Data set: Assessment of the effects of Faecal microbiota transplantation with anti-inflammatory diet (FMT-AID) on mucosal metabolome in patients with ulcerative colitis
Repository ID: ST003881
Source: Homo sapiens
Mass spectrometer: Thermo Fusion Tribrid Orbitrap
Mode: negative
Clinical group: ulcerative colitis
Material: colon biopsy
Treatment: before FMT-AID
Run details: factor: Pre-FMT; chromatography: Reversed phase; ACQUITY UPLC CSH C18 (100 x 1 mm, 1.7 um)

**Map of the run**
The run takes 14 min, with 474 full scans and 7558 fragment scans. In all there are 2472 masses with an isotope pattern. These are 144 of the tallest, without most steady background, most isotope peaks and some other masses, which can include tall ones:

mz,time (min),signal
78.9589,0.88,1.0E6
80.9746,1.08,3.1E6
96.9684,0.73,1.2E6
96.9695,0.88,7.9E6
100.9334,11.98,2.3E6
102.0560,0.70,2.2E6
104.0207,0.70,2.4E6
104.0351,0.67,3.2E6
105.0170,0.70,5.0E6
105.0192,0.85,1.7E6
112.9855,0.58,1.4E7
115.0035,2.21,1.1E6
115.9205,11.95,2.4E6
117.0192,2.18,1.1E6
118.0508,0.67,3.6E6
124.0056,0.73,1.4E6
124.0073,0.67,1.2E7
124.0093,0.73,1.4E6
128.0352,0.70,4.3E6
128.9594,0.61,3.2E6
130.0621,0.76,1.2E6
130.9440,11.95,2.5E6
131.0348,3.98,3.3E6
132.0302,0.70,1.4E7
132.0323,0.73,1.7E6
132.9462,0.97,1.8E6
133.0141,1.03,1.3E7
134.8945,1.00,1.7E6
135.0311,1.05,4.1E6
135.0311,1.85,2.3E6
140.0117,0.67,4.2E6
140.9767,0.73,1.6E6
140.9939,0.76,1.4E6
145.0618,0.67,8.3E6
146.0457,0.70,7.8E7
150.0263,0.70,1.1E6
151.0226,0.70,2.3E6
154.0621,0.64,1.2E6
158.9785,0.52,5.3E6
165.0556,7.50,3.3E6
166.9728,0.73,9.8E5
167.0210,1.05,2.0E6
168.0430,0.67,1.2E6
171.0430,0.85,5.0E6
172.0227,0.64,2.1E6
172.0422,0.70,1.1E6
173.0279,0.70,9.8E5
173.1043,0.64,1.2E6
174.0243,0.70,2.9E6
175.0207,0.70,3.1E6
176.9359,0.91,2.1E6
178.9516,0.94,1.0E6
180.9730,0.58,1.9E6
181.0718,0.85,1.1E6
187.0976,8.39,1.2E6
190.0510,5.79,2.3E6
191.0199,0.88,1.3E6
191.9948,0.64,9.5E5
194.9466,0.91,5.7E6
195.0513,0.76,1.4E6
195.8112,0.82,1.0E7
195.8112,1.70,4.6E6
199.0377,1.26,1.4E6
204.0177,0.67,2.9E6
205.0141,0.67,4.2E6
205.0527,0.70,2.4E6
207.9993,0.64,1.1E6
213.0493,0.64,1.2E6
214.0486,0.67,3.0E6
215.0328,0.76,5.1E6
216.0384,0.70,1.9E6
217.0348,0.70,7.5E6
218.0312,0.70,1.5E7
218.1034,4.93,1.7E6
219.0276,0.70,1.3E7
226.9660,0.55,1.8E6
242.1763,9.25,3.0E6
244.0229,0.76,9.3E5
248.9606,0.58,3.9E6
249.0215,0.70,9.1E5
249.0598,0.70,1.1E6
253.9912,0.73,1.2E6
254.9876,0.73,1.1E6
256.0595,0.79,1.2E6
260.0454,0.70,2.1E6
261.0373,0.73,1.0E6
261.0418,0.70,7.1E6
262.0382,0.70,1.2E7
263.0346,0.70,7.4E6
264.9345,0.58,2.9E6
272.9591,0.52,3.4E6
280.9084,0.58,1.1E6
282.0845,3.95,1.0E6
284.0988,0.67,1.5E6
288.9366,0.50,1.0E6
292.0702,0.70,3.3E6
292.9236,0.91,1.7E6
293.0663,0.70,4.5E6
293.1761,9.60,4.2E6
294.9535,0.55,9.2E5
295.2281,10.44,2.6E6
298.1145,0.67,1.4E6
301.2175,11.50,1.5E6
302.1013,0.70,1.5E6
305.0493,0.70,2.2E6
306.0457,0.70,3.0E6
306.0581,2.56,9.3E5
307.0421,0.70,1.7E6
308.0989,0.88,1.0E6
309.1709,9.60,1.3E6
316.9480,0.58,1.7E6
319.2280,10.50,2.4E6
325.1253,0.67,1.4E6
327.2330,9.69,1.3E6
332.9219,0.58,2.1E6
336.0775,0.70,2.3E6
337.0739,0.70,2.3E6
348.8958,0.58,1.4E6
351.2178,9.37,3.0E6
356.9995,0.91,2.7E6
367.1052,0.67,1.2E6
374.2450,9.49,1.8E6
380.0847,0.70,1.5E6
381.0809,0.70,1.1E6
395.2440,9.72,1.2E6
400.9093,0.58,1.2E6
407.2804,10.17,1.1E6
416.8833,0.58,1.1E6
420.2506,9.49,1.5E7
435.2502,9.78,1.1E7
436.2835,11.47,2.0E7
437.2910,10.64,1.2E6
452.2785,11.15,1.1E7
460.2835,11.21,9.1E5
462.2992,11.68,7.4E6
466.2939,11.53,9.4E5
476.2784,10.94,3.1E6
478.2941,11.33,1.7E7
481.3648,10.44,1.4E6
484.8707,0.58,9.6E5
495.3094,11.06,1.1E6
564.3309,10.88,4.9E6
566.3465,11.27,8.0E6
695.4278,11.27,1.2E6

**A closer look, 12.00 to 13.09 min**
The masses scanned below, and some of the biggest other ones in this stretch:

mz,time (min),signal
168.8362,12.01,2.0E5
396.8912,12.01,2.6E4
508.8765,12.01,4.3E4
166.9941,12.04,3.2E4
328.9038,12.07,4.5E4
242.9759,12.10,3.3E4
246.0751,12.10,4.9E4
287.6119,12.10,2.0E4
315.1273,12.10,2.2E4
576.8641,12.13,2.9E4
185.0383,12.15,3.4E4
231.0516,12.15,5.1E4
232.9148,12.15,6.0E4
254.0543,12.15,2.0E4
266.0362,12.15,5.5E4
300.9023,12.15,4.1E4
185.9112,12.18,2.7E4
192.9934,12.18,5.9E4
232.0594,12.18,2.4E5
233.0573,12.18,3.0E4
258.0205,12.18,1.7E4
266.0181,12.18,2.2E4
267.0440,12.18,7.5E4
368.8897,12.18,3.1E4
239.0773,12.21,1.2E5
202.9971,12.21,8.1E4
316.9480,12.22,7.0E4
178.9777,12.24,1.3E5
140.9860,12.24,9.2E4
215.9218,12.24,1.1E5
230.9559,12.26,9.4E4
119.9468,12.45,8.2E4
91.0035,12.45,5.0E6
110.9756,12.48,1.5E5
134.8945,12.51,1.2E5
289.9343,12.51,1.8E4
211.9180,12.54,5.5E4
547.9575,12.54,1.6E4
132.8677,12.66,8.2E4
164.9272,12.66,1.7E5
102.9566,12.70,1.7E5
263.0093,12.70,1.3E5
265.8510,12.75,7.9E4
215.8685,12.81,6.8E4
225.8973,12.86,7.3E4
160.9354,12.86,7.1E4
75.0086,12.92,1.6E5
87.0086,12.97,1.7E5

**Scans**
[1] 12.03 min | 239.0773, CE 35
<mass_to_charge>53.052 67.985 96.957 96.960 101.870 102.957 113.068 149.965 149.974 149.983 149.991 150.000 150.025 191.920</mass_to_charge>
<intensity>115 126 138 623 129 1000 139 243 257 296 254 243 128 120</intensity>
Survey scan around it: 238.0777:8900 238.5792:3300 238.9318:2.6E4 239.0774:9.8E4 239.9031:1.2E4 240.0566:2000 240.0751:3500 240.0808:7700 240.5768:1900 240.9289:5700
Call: Ion formula probably C8H15O8-. This scan alone may not settle the call. Much of the strong signal is not assigned to this ion.

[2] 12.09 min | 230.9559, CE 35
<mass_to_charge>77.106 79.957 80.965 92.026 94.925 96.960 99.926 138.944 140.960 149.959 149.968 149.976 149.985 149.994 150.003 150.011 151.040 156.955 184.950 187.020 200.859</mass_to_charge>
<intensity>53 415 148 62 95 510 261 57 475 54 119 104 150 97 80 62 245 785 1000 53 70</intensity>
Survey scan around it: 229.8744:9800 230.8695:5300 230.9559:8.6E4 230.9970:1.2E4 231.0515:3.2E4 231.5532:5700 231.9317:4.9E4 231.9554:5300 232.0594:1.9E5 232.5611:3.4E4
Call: Likely inorganic or metal-containing ion.

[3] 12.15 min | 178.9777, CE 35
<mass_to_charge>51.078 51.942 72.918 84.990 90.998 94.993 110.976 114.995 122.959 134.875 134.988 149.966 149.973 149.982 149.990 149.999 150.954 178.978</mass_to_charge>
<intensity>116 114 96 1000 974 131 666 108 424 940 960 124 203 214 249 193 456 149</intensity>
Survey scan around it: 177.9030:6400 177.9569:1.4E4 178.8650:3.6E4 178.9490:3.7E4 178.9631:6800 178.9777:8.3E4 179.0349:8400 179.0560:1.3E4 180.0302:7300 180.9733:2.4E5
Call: Likely inorganic or metal-containing ion. The spectrum may be mixed.

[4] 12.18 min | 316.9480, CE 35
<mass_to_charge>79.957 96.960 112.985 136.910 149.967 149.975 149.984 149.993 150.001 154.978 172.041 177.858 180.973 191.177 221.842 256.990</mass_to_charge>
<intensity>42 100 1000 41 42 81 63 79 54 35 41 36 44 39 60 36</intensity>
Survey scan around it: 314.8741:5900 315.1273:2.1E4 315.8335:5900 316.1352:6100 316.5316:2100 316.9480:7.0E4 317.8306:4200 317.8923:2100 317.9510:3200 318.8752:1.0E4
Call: Likely inorganic or metal-containing ion.

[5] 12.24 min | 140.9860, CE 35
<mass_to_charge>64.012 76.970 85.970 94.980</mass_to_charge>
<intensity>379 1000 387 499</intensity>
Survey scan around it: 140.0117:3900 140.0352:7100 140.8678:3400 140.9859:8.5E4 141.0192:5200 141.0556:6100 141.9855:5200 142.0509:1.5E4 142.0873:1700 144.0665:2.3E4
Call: Ion formula probably C2H5O5S-.
Peak assignments: m/z 94.980 CH3O3S- (CH2O2 lost) | m/z 76.970 CHO2S- (CH2O2 + H2O lost)

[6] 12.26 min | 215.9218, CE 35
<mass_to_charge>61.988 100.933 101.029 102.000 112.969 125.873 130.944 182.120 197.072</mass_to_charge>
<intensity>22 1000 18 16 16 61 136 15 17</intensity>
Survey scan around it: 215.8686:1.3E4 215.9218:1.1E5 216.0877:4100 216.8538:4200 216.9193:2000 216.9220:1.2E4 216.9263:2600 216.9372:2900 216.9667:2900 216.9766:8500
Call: Likely inorganic or metal-containing ion.

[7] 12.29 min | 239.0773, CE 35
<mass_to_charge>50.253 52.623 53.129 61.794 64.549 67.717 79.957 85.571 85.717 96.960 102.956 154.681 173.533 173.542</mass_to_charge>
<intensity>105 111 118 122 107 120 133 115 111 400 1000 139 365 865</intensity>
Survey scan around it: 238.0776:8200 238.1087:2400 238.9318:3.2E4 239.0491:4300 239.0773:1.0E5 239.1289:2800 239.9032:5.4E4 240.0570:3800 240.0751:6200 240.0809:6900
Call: The ion is C8H15O8-. This scan alone may not settle the call. Much of the strong signal is not assigned to this ion.

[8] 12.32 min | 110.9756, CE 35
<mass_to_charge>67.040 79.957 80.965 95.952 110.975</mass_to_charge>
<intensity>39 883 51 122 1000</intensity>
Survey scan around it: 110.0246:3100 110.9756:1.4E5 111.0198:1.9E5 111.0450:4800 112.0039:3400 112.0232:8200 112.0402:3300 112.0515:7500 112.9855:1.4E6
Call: Likely Methyl bisulfate, COS(=O)(=O)O (CH4O4S, [M-H]-). Class: Organic sulfuric acids and derivatives. The spectrum may be mixed.
Structure candidates for CH4O4S [M-H]-, most likely first: Methyl bisulfate, COS(=O)(=O)O 81% | not listed 19%
Peak assignments: m/z 110.975 CH3O4S- precursor | m/z 80.965 HO3S- (CH2O lost)

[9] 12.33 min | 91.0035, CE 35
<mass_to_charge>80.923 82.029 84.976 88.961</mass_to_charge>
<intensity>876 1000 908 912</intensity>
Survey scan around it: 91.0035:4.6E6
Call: Likely inorganic or metal-containing ion.

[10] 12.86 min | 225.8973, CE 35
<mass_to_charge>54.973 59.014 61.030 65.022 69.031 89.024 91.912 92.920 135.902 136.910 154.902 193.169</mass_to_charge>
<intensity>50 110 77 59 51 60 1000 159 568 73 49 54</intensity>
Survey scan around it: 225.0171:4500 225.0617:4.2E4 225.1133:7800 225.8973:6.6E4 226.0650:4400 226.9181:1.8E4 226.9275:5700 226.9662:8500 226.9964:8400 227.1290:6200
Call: Likely inorganic or metal-containing ion.

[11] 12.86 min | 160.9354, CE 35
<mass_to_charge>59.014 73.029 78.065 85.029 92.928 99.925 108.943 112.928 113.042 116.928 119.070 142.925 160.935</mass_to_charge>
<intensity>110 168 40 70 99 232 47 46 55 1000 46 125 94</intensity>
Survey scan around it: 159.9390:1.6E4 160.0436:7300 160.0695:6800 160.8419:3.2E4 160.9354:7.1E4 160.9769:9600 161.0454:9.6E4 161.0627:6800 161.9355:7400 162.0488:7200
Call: Likely inorganic or metal-containing ion. The spectrum may be mixed.

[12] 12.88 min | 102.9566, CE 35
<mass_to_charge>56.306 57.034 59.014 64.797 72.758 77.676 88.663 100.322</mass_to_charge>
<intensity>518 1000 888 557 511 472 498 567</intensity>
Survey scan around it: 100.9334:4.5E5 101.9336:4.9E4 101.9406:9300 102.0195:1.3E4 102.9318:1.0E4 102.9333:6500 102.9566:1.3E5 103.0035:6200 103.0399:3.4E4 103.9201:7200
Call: Likely inorganic or metal-containing ion. This scan alone may not settle the call.

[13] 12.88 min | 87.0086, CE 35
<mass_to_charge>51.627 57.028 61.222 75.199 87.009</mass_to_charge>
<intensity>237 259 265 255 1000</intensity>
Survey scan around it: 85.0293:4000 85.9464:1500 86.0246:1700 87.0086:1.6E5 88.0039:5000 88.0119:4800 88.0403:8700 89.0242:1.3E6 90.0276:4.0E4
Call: The ion is C3H3O3-. Possibly formed in the source. Much of the strong signal is not assigned to this ion.

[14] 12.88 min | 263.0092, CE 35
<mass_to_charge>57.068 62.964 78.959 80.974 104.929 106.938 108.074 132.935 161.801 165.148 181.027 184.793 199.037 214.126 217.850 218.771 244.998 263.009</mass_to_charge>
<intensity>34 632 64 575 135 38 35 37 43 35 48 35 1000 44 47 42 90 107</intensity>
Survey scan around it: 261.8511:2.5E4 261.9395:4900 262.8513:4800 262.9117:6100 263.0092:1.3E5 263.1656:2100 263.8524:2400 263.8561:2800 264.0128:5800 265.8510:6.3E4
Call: Ion formula probably C5H13O8P2-.
Peak assignments: m/z 263.009 C5H13O8P2- precursor | m/z 244.998 C5H11O7P2- (H2O lost) | m/z 181.027 C5H10O5P- (H3O3P lost) | m/z 80.974 H2O3P- | m/z 78.959 O3P-

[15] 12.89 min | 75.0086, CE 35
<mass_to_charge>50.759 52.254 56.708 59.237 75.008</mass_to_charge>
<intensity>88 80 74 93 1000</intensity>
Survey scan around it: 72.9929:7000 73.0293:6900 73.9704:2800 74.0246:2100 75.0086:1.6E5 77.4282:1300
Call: The ion is C2H3O3-. This scan alone may not settle the call.

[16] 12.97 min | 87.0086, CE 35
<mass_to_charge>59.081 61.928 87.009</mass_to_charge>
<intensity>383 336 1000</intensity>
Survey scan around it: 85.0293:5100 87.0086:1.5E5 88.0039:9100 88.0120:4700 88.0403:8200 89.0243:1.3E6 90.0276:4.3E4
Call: The ion is C3H3O3-. Possibly formed in the source.

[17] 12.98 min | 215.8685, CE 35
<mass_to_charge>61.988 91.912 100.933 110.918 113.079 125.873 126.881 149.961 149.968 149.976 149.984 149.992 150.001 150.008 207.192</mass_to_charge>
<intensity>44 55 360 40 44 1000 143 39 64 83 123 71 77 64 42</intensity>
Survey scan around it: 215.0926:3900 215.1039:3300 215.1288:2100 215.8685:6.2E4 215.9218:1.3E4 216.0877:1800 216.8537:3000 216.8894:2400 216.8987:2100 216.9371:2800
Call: Likely inorganic or metal-containing ion.

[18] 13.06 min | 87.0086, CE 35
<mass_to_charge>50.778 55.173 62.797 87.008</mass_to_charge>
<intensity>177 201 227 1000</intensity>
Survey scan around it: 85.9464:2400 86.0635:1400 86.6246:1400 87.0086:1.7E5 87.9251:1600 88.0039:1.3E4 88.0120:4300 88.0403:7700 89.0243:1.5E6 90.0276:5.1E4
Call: The ion is C3H3O3-. Possibly formed in the source.

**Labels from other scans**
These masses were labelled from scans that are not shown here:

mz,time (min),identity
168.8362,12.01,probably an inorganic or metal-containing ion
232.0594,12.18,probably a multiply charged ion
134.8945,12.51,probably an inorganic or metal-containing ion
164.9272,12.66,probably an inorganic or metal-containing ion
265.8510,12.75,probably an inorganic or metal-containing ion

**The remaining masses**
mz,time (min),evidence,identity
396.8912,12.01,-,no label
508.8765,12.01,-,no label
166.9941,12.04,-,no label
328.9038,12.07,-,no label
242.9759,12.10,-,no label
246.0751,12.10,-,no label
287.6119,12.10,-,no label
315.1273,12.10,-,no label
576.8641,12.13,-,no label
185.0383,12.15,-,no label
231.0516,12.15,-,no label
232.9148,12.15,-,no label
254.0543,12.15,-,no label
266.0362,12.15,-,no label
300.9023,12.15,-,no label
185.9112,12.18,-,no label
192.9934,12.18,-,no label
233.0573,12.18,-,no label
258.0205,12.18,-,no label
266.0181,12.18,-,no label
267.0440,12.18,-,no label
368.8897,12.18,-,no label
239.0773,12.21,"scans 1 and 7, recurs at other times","tentatively C8H15O8- (the spectrum may be mixed) (perhaps background, or a peak's tail)"
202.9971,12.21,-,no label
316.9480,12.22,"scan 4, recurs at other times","probably an inorganic or metal-containing ion (perhaps background, or a peak's tail)"
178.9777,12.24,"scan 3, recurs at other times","probably an inorganic or metal-containing ion (perhaps background, or a peak's tail)"
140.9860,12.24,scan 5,tentatively C2H5O5S-
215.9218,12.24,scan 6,probably an inorganic or metal-containing ion
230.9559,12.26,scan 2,probably an inorganic or metal-containing ion
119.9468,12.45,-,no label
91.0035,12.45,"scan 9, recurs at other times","probably an inorganic or metal-containing ion (perhaps background, or a peak's tail)"
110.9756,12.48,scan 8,"likely Methyl bisulfate, CH4O4S [M-H]- (the spectrum may be mixed)"
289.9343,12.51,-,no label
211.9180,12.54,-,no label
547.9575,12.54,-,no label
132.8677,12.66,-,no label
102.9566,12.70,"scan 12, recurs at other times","probably an inorganic or metal-containing ion (perhaps background, or a peak's tail)"
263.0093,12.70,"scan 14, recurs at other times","tentatively C5H13O8P2- (perhaps background, or a peak's tail)"
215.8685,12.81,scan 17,probably an inorganic or metal-containing ion
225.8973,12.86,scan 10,probably an inorganic or metal-containing ion
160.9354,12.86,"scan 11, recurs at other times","probably an inorganic or metal-containing ion (perhaps background, or a peak's tail)"
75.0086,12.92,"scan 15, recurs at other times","probably C2H3O3- (perhaps background, or a peak's tail)"
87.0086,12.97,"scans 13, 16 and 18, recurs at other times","probably C3H3O3- (the spectrum may be mixed) (perhaps background, or a peak's tail)"